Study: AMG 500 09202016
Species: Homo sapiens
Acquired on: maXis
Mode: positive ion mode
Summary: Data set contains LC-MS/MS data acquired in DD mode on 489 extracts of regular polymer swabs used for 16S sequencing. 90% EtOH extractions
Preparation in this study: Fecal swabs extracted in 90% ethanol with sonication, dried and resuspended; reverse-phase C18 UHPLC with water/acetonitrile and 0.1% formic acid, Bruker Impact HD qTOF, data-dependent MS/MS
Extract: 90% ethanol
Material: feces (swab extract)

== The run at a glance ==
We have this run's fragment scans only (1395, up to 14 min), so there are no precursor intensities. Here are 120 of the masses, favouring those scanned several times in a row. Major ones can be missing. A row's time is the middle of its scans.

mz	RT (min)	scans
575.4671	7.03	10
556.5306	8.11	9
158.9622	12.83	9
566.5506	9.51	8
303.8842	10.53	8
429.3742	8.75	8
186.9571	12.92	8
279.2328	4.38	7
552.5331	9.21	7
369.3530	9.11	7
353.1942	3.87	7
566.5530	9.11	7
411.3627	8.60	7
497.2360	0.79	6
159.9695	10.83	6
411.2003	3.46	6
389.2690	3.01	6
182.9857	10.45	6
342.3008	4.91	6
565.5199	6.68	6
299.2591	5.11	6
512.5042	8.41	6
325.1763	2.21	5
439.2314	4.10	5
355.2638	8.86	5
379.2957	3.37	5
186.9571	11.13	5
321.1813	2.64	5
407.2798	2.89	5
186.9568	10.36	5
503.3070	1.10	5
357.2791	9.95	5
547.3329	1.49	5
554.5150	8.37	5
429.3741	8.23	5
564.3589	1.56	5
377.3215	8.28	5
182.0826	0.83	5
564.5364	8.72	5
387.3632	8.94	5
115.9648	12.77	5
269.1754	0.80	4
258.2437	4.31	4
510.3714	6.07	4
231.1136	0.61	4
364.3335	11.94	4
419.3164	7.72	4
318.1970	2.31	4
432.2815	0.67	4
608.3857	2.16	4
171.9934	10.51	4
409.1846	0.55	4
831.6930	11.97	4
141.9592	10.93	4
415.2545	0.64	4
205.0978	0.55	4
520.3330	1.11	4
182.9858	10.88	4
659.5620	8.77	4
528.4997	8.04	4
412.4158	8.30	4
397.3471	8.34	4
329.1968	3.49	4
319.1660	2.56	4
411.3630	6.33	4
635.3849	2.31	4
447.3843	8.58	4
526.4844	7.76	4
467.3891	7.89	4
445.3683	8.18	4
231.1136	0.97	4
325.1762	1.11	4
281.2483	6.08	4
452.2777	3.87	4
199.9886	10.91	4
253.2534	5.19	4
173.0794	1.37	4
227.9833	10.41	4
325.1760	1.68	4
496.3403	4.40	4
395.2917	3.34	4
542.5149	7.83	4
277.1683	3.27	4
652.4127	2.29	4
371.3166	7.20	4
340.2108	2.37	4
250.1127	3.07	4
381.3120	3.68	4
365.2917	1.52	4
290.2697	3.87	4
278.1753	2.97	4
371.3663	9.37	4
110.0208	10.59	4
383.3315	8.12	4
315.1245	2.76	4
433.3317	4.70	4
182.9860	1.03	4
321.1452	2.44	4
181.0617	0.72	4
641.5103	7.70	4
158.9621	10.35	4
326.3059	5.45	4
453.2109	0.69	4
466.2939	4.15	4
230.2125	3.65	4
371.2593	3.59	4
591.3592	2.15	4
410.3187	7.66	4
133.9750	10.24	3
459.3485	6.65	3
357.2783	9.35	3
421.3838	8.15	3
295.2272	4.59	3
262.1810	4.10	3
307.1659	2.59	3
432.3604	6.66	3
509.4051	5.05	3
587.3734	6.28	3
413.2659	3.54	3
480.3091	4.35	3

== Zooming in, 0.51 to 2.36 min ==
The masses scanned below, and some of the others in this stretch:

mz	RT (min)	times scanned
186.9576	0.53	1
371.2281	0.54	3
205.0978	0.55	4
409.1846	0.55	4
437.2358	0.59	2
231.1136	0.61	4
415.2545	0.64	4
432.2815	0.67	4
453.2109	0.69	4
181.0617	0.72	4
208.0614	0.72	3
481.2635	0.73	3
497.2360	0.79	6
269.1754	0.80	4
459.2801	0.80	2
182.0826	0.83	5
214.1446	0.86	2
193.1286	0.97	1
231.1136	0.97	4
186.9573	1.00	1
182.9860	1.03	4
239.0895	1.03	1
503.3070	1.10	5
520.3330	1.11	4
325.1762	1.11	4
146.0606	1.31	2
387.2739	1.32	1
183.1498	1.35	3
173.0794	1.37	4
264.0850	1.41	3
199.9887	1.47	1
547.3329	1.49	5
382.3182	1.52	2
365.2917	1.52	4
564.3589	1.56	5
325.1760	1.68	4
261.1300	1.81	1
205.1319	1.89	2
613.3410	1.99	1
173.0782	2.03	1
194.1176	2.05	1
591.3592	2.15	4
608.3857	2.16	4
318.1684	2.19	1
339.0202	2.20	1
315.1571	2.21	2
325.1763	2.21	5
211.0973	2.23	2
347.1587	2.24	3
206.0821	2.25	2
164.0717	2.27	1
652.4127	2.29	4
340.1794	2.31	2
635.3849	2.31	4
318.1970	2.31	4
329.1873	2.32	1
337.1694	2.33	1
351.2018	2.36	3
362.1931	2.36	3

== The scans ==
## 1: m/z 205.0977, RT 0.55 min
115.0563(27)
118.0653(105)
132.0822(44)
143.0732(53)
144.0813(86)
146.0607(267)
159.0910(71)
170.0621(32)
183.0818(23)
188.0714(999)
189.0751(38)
[M+H]+ of Tryptophan (C11H12N2O2); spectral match. NC(Cc1c[nH]c2ccccc12)C(=O)O Could also be O=C(O)CNCc1c[nH]c2ccccc12. Compound class: Indoles and derivatives.

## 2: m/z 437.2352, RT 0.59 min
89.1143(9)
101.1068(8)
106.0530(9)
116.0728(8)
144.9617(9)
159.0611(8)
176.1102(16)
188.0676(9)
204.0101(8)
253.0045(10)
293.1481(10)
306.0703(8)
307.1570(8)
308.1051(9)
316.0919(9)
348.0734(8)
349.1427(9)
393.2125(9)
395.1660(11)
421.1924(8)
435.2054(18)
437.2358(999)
Ion formula probably C18H38NaO10+. Another ion of the same compound would help confirm this.

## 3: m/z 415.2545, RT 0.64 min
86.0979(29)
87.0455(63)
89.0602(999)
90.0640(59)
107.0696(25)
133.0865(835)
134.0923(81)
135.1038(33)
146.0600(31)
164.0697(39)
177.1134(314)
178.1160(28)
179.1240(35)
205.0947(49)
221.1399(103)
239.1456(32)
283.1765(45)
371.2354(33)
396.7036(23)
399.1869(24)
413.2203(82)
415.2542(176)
Likely Nonaethylene glycol, OCCOCCOCCOCCOCCOCCOCCOCCOCCO (C18H38O10, [M+H]+). Confidence 0.90. Likely class: Organooxygen compounds. A better scan would help confirm this.
Ranked candidates for C18H38O10 [M+H]+: Nonaethylene glycol, OCCOCCOCCOCCOCCOCCOCCOCCOCCO: 90% | none of these: 10%

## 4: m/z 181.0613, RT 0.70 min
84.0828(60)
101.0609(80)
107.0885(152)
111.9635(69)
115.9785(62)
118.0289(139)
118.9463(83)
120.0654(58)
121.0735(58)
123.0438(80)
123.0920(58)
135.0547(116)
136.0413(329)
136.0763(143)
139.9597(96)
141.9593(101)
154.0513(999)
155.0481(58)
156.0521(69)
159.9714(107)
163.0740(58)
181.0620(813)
Mass differences fit HCN to 154.0513. Ion formula probably C8H9N2O3+. This spectrum alone may not be enough to confirm it. Confidence 0.84.

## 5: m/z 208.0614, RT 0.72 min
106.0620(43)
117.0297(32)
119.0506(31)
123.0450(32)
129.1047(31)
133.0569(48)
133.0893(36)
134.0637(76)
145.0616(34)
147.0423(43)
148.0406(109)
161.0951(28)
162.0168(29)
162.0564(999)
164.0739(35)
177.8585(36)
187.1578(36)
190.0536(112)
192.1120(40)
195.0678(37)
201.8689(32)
Mass differences fit CH2O2 to 162.0564, C2H4O2 to 148.0406. Ion formula probably C10H10NO4+. A better scan would help confirm this. Confidence 0.72.
Ranked candidates for C10H9NO4 [M+H]+: 2-(7-hydroxy-2-oxo-1,3-dihydroindol-3-yl)acetic acid, O=C(O)CC1C(=O)Nc2c(O)cccc21: 9% | 2-(6-hydroxy-2-oxo-1,3-dihydroindol-3-yl)acetic acid, O=C(O)CC1C(=O)Nc2cc(O)ccc21: 3% | none of these: 88%

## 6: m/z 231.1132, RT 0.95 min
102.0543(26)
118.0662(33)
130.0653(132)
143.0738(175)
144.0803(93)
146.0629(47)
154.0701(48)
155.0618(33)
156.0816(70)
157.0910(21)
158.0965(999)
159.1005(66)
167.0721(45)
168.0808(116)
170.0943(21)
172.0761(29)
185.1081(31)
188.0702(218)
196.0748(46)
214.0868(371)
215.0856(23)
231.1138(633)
The precursor loses H3N (ammonia) to 214.0868. Putatively Tetrahydroharman-3-carboxylic acid (C13H14N2O2, [M+H]+): CC1NC(C(=O)O)Cc2c1[nH]c1ccccc21. Class: Harmala alkaloids.

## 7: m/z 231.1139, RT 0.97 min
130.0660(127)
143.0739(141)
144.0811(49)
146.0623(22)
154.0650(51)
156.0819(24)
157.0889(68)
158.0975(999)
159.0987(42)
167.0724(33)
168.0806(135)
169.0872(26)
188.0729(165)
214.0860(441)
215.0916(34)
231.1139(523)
Losses: H3N (ammonia) to 214.0860. Characteristic ions: 130.0660 indolylmethyl (quinolinium). [M+H]+ of Tetrahydroharman-3-carboxylic acid (C13H14N2O2); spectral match. CC1NC(C(=O)O)Cc2c1[nH]c1ccccc21. Compound class: Alkaloids and derivatives / Harmala alkaloids.

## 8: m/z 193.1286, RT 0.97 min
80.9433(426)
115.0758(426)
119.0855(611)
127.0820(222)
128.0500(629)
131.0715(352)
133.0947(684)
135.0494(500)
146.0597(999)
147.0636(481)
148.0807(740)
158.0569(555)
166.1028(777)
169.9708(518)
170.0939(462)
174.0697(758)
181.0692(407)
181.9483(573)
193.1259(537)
No confident formula. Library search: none.

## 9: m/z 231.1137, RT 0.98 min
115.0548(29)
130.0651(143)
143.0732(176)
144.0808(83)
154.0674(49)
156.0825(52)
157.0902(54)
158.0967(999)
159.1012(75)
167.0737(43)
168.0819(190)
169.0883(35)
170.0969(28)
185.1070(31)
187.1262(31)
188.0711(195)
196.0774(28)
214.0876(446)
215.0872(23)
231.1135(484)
Fragment formulas: 214.0876 C13H12NO2+, 158.0967 C11H12N+. Neutral formula C13H14N2O2 ([M+H]+); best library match Tetrahydroharman-3-carboxylic acid, SMILES c1ccc2c3c([nH]c2c1)C(C)NC(C(=O)O)C3. Belongs to Alkaloids and derivatives > Harmala alkaloids.

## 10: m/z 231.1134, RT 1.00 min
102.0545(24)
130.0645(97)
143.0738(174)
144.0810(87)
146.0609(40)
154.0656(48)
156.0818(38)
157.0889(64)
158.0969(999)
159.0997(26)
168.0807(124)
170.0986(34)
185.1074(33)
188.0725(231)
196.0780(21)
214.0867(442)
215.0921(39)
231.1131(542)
Assigned ions: 214.0867 C13H12NO2+, 168.0807 C12H10N+, 158.0969 C11H12N+, 154.0656 C11H8N+, 146.0609 C9H8NO+, 144.0810 C10H10N+. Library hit: Tetrahydroharman-3-carboxylic acid; C13H14N2O2; [M+H]+; CC1NC(C(=O)O)Cc2c1[nH]c1ccccc21. Class: Alkaloids and derivatives / Harmala alkaloids.

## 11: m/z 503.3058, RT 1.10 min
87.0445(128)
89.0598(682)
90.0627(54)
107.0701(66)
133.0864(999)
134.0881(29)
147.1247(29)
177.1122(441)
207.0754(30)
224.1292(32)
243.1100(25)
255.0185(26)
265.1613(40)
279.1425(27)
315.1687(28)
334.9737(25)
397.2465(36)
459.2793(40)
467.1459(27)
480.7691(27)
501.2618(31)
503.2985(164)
Fragments: 133.0864 C6H13O3+, 89.0598 C4H9O2+. [M+H]+ of C22H46O12: undecaethylene glycol, OCCOCCOCCOCCOCCOCCOCCOCCOCCOCCOCCO. Confidence 0.93. Likely class: Organooxygen compounds.
Ranked candidates for C22H46O12 [M+H]+: undecaethylene glycol, OCCOCCOCCOCCOCCOCCOCCOCCOCCOCCOCCO: 93% | none of these: 7%

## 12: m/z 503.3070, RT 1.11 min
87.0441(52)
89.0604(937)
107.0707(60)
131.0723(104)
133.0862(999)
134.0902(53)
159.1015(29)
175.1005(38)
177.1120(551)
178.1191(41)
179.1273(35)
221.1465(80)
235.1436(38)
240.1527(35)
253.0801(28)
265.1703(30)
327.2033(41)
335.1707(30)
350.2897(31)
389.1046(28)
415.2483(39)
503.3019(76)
Assigned product ions: 177.1120 C8H17O4+, 133.0862 C6H13O3+, 89.0604 C4H9O2+. C22H46O12, [M+H]+: undecaethylene glycol or an isomer (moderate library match). OCCOCCOCCOCCOCCOCCOCCOCCOCCOCCOCCO. Belongs to Organic oxygen compounds > Organooxygen compounds.

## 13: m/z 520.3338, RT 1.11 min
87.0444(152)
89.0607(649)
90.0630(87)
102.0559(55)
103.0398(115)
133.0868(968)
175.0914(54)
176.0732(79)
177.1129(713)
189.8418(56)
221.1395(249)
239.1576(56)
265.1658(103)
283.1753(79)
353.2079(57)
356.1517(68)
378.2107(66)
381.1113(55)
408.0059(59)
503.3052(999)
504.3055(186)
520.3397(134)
Comes out with scan 11, and the two masses fit one molecule, C22H46O12, as [M+H]+ there and [M+NH4]+ here. Fragment formulas: 221.1395 C10H21O5+, 177.1129 C8H17O4+, 133.0868 C6H13O3+, 103.0398 C4H7O3+, 89.0607 C4H9O2+, 87.0444 C4H7O2+. Likely undecaethylene glycol, OCCOCCOCCOCCOCCOCCOCCOCCOCCOCCOCCO (C22H46O12, [M+NH4]+). Confidence 0.90. Likely class: Organooxygen compounds.
Ranked candidates for C22H46O12 [M+NH4]+: undecaethylene glycol, OCCOCCOCCOCCOCCOCCOCCOCCOCCOCCOCCO: 90% | none of these: 10%

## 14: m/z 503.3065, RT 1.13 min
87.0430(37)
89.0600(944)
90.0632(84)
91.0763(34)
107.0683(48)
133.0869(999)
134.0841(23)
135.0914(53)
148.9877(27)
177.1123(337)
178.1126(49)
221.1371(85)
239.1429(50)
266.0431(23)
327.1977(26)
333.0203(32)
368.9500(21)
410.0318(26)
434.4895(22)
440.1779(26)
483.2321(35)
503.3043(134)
Assigned ions: 177.1123 C8H17O4+, 133.0869 C6H13O3+, 89.0600 C4H9O2+. [M+H]+ of C22H46O12: undecaethylene glycol, OCCOCCOCCOCCOCCOCCOCCOCCOCCOCCOCCO. Confidence 0.93. Likely class: Organooxygen compounds.
Ranked candidates for C22H46O12 [M+H]+: undecaethylene glycol, OCCOCCOCCOCCOCCOCCOCCOCCOCCOCCOCCO: 93% | none of these: 7%

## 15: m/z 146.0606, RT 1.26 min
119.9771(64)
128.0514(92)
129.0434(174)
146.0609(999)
Ion formula probably C9H8NO+.

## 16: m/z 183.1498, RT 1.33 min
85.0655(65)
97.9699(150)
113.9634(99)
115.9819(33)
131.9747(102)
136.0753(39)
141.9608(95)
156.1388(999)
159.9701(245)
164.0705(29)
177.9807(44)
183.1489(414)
Assigned product ions: 156.1388 C9H18NO+, 85.0655 C5H9O+. Likely formula C10H18N2O ([M+H]+, ion C10H19N2O+). Confidence 0.92.

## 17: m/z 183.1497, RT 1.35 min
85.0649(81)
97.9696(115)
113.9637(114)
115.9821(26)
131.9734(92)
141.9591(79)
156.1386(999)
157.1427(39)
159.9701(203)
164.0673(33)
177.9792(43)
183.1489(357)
Fragments: 156.1386 C9H18NO+, 85.0649 C5H9O+. Likely formula C10H18N2O ([M+H]+, ion C10H19N2O+). Confidence 0.92.

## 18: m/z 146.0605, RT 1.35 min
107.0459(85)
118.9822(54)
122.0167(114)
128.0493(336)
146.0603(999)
Ion formula C9H8NO+; adduct and structure open. Confidence 0.96.

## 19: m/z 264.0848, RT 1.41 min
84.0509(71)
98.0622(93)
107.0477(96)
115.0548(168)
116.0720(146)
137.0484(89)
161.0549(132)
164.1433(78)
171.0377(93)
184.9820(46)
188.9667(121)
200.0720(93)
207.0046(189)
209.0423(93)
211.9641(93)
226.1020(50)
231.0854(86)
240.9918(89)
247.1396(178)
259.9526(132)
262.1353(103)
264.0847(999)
No confident formula. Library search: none.

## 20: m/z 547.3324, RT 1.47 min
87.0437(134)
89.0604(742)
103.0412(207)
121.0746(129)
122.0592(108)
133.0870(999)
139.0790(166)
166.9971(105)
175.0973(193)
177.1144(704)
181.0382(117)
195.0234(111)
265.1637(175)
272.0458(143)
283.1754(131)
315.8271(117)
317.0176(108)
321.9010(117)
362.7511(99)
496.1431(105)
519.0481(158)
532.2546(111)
Assigned product ions: 133.0870 C6H13O3+, 89.0604 C4H9O2+. Likely dodecaethylene glycol, OCCOCCOCCOCCOCCOCCOCCOCCOCCOCCOCCOCCO (C24H50O13, [M+H]+).

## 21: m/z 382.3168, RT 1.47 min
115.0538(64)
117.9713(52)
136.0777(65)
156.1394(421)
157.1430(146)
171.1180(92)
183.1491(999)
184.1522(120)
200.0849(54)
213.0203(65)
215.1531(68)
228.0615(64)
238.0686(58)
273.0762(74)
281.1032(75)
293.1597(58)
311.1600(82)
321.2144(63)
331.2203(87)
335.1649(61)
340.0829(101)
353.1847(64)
Low-mass fragments fit 171.1180 C13H15+, 156.1394 C9H18NO+. No confident formula. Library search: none.

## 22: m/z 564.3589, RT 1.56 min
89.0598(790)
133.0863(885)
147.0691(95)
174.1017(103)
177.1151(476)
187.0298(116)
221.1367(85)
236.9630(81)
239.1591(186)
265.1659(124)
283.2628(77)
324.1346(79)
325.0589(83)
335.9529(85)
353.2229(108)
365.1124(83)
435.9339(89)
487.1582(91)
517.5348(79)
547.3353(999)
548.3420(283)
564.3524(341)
Elutes with scan 20, and the two masses fit one molecule, C24H50O13, as [M+H]+ there and [M+NH4]+ here. That would make the ion C24H54NO13+.

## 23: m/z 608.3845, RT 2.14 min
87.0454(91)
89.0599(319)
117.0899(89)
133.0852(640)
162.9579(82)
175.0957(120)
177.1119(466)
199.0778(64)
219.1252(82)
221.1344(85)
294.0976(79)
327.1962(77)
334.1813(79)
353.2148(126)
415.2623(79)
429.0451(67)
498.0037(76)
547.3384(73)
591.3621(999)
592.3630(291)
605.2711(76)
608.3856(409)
[M+NH4]+ of C26H54O14: HO-PEG13-OH, OCCOCCOCCOCCOCCOCCOCCOCCOCCOCCOCCOCCOCCO. A better scan would help confirm this. Confidence 0.93.
Ranked candidates for C26H54O14 [M+NH4]+: HO-PEG13-OH, OCCOCCOCCOCCOCCOCCOCCOCCOCCOCCOCCOCCOCCO: 93% | none of these: 7%

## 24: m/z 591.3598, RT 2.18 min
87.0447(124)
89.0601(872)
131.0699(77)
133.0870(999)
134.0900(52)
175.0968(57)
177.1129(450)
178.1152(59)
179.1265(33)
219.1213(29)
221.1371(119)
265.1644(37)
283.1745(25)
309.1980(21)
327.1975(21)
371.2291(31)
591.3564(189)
Appears at about the same time as scan 23, and the two masses fit one molecule, C26H54O14, as [M+NH4]+ there and [M+H]+ here. Fragments: 177.1129 C8H17O4+, 175.0968 C8H15O4+, 133.0870 C6H13O3+, 131.0699 C6H11O3+, 89.0601 C4H9O2+, 87.0447 C4H7O2+. Formula C26H54O14, ion [M+H]+. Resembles HO-PEG13-OH (C(COCCOCCOCCOCCOCCOCCO)OCCOCCOCCOCCOCCOCCO) but not peak for peak; possibly an isomer.

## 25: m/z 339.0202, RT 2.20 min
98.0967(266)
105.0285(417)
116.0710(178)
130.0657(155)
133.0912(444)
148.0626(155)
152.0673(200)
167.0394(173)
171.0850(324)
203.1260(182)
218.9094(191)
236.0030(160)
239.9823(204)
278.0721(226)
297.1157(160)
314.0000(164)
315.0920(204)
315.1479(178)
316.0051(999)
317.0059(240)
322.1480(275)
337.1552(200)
Low-mass fragments fit 130.0657 C9H8N+, 116.0710 C5H10NO2+, 98.0967 C6H12N+. No confident formula. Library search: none.

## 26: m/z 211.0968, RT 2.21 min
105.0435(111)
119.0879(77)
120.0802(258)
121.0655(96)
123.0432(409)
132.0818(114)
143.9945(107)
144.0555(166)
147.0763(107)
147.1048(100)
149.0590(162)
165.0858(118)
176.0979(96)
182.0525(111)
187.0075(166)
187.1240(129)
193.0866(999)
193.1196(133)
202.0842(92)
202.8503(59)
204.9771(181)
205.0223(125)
Mass differences fit H2O to 193.0866. Low-mass fragments fit 144.0555 C8H6N3+, 132.0818 C9H10N+, 121.0655 C8H9O+. No confident formula. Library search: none.

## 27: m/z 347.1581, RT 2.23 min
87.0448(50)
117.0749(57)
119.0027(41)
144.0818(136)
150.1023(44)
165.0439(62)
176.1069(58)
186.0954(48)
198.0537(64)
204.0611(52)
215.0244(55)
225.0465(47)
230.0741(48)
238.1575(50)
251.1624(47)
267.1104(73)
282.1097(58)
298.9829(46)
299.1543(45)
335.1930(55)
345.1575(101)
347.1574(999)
Ion formula probably C16H24N2NaO5+. Another ion of the same compound would help confirm this.

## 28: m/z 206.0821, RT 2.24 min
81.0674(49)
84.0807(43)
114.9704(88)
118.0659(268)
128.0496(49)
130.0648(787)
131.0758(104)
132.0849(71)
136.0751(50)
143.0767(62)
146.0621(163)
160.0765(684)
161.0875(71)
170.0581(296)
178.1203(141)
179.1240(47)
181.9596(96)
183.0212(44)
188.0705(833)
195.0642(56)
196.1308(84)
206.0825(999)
Mass differences fit CH2O2 to 160.0765, C2H4O2 to 146.0621. Peaks explained: 188.0705 C11H10NO2+, 160.0765 C10H10NO+, 130.0648 C9H8N+, 118.0659 C8H8N+. Likely Indolelactic acid, O=C(O)C(O)Cc1c[nH]c2ccccc12 (C11H11NO3, [M+H]+). Confidence 0.87. Likely class: Indoles and derivatives.
Ranked candidates for C11H11NO3 [M+H]+: Indolelactic acid, O=C(O)C(O)Cc1c[nH]c2ccccc12: 87% | none of these: 13%

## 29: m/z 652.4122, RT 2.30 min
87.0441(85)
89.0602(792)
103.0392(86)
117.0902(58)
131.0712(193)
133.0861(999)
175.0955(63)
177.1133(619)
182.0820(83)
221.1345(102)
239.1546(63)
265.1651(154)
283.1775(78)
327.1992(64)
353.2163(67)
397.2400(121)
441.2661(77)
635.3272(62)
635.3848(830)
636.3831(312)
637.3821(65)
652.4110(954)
Assigned product ions: 635.3848 C28H59O15+, 133.0861 C6H13O3+. Ion formula C28H62NO15+; adduct and structure open. Confidence 1.00. Likely class: Organooxygen compounds.

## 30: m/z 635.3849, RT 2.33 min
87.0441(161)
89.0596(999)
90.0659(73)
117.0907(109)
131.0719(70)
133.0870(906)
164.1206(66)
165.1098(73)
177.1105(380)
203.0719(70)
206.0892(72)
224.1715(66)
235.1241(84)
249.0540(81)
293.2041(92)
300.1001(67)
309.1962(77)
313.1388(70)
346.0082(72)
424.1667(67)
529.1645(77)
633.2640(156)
Fragments: 133.0870 C6H13O3+, 89.0596 C4H9O2+, 87.0441 C4H7O2+. Likely HO-PEG14-OH, OCCOCCOCCOCCOCCOCCOCCOCCOCCOCCOCCOCCOCCOCCO (C28H58O15, [M+H]+). Confidence 0.85. Likely class: Organooxygen compounds.
Ranked candidates for C28H58O15 [M+H]+: HO-PEG14-OH, OCCOCCOCCOCCOCCOCCOCCOCCOCCOCCOCCOCCOCCOCCO: 85% | none of these: 15%

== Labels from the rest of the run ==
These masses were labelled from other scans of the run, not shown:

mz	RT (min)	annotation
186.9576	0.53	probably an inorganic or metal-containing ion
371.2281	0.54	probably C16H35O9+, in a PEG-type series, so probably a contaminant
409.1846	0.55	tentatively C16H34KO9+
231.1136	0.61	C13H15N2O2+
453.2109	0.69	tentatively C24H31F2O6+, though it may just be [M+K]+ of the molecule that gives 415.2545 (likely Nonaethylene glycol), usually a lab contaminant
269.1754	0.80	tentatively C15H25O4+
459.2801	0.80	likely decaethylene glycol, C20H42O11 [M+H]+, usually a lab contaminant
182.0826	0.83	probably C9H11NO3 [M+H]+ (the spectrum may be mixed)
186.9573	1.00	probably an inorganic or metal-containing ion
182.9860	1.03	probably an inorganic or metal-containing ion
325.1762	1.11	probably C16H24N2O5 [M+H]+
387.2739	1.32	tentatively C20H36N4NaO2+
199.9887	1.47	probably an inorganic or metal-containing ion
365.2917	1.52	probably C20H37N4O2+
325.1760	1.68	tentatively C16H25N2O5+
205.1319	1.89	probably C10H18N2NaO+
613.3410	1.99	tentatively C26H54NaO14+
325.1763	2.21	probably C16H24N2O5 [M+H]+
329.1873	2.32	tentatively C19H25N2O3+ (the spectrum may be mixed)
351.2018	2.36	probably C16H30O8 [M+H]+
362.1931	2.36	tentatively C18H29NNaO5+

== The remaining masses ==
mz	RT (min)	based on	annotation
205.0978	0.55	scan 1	putatively Tryptophan or an isomer, C11H12N2O2 [M+H]+
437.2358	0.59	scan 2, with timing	probably [M+Na]+ of the molecule that gives 415.2545 (likely Nonaethylene glycol), usually a lab contaminant
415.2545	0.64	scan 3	likely Nonaethylene glycol, C18H38O10 [M+H]+, usually a lab contaminant
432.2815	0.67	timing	probably [M+NH4]+ of the molecule that gives 415.2545 (likely Nonaethylene glycol), usually a lab contaminant
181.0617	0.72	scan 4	tentatively C8H9N2O3+
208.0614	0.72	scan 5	tentatively C10H10NO4+
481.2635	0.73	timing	probably [M+Na]+ of the molecule that gives 459.2801 (likely decaethylene glycol), usually a lab contaminant
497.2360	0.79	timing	probably [M+K]+ of the molecule that gives 459.2801 (likely decaethylene glycol), usually a lab contaminant
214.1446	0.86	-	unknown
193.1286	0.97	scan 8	unknown
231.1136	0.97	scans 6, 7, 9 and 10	putatively Tetrahydroharman-3-carboxylic acid, C13H14N2O2 [M+H]+
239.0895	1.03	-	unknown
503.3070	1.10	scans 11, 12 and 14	undecaethylene glycol, C22H46O12 [M+H]+, usually a lab contaminant
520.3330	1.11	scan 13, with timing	probably [M+NH4]+ of the molecule that gives 503.3070 (undecaethylene glycol), usually a lab contaminant
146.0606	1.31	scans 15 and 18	tentatively C9H8NO+
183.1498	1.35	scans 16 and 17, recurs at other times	probably C10H18N2O [M+H]+ (perhaps background, or a peak's tail)
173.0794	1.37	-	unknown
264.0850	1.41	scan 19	unknown
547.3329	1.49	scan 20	likely dodecaethylene glycol, C24H50O13 [M+H]+, usually a lab contaminant
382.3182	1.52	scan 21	unknown
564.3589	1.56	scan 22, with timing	probably [M+NH4]+ of the molecule that gives 547.3329 (likely dodecaethylene glycol), usually a lab contaminant
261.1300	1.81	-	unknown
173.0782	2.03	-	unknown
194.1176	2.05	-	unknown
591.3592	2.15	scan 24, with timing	probably [M+H]+ of the molecule that gives 608.3857 (likely HO-PEG13-OH), usually a lab contaminant
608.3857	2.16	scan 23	likely HO-PEG13-OH, C26H54O14 [M+NH4]+, usually a lab contaminant
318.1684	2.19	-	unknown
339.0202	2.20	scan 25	unknown
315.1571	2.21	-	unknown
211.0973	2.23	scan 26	unknown
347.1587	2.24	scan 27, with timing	probably [M+Na]+ of the molecule that gives 325.1763 (C16H24N2O5)
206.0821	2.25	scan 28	likely Indolelactic acid, C11H11NO3 [M+H]+
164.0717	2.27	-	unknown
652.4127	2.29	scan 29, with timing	probably [M+NH4]+ of the molecule that gives 635.3849 (likely HO-PEG14-OH), usually a lab contaminant
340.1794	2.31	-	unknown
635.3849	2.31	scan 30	likely HO-PEG14-OH, C28H58O15 [M+H]+, usually a lab contaminant
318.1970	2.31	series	probably a PEG-type polymer or detergent, in a series with steps of C2H4O
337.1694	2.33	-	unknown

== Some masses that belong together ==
- At 0.64 min, 3 masses probably come from one molecule, likely Nonaethylene glycol (C18H38O10), usually a lab contaminant: 415.2545 [M+H]+, 437.2358 [M+Na]+ and 432.2815 [M+NH4]+.
- At 0.80 min, 3 masses probably come from one molecule, likely decaethylene glycol (C20H42O11), usually a lab contaminant: 459.2801 [M+H]+, 481.2635 [M+Na]+ and 497.2360 [M+K]+.
- At 1.10 min, 2 masses probably come from one molecule, undecaethylene glycol (C22H46O12), usually a lab contaminant: 503.3070 [M+H]+ and 520.3330 [M+NH4]+.
- At 1.49 min, 2 masses probably come from one molecule, likely dodecaethylene glycol (C24H50O13), usually a lab contaminant: 547.3329 [M+H]+ and 564.3589 [M+NH4]+.
- At 2.16 min, 2 masses probably come from one molecule, likely HO-PEG13-OH (C26H54O14), usually a lab contaminant: 608.3857 [M+NH4]+ and 591.3592 [M+H]+.
- At 2.21 min, 2 masses probably come from one molecule, C16H24N2O5: 325.1763 [M+H]+ and 347.1587 [M+Na]+.
- At 2.31 min, 2 masses probably come from one molecule, likely HO-PEG14-OH (C28H58O15), usually a lab contaminant: 635.3849 [M+H]+ and 652.4127 [M+NH4]+.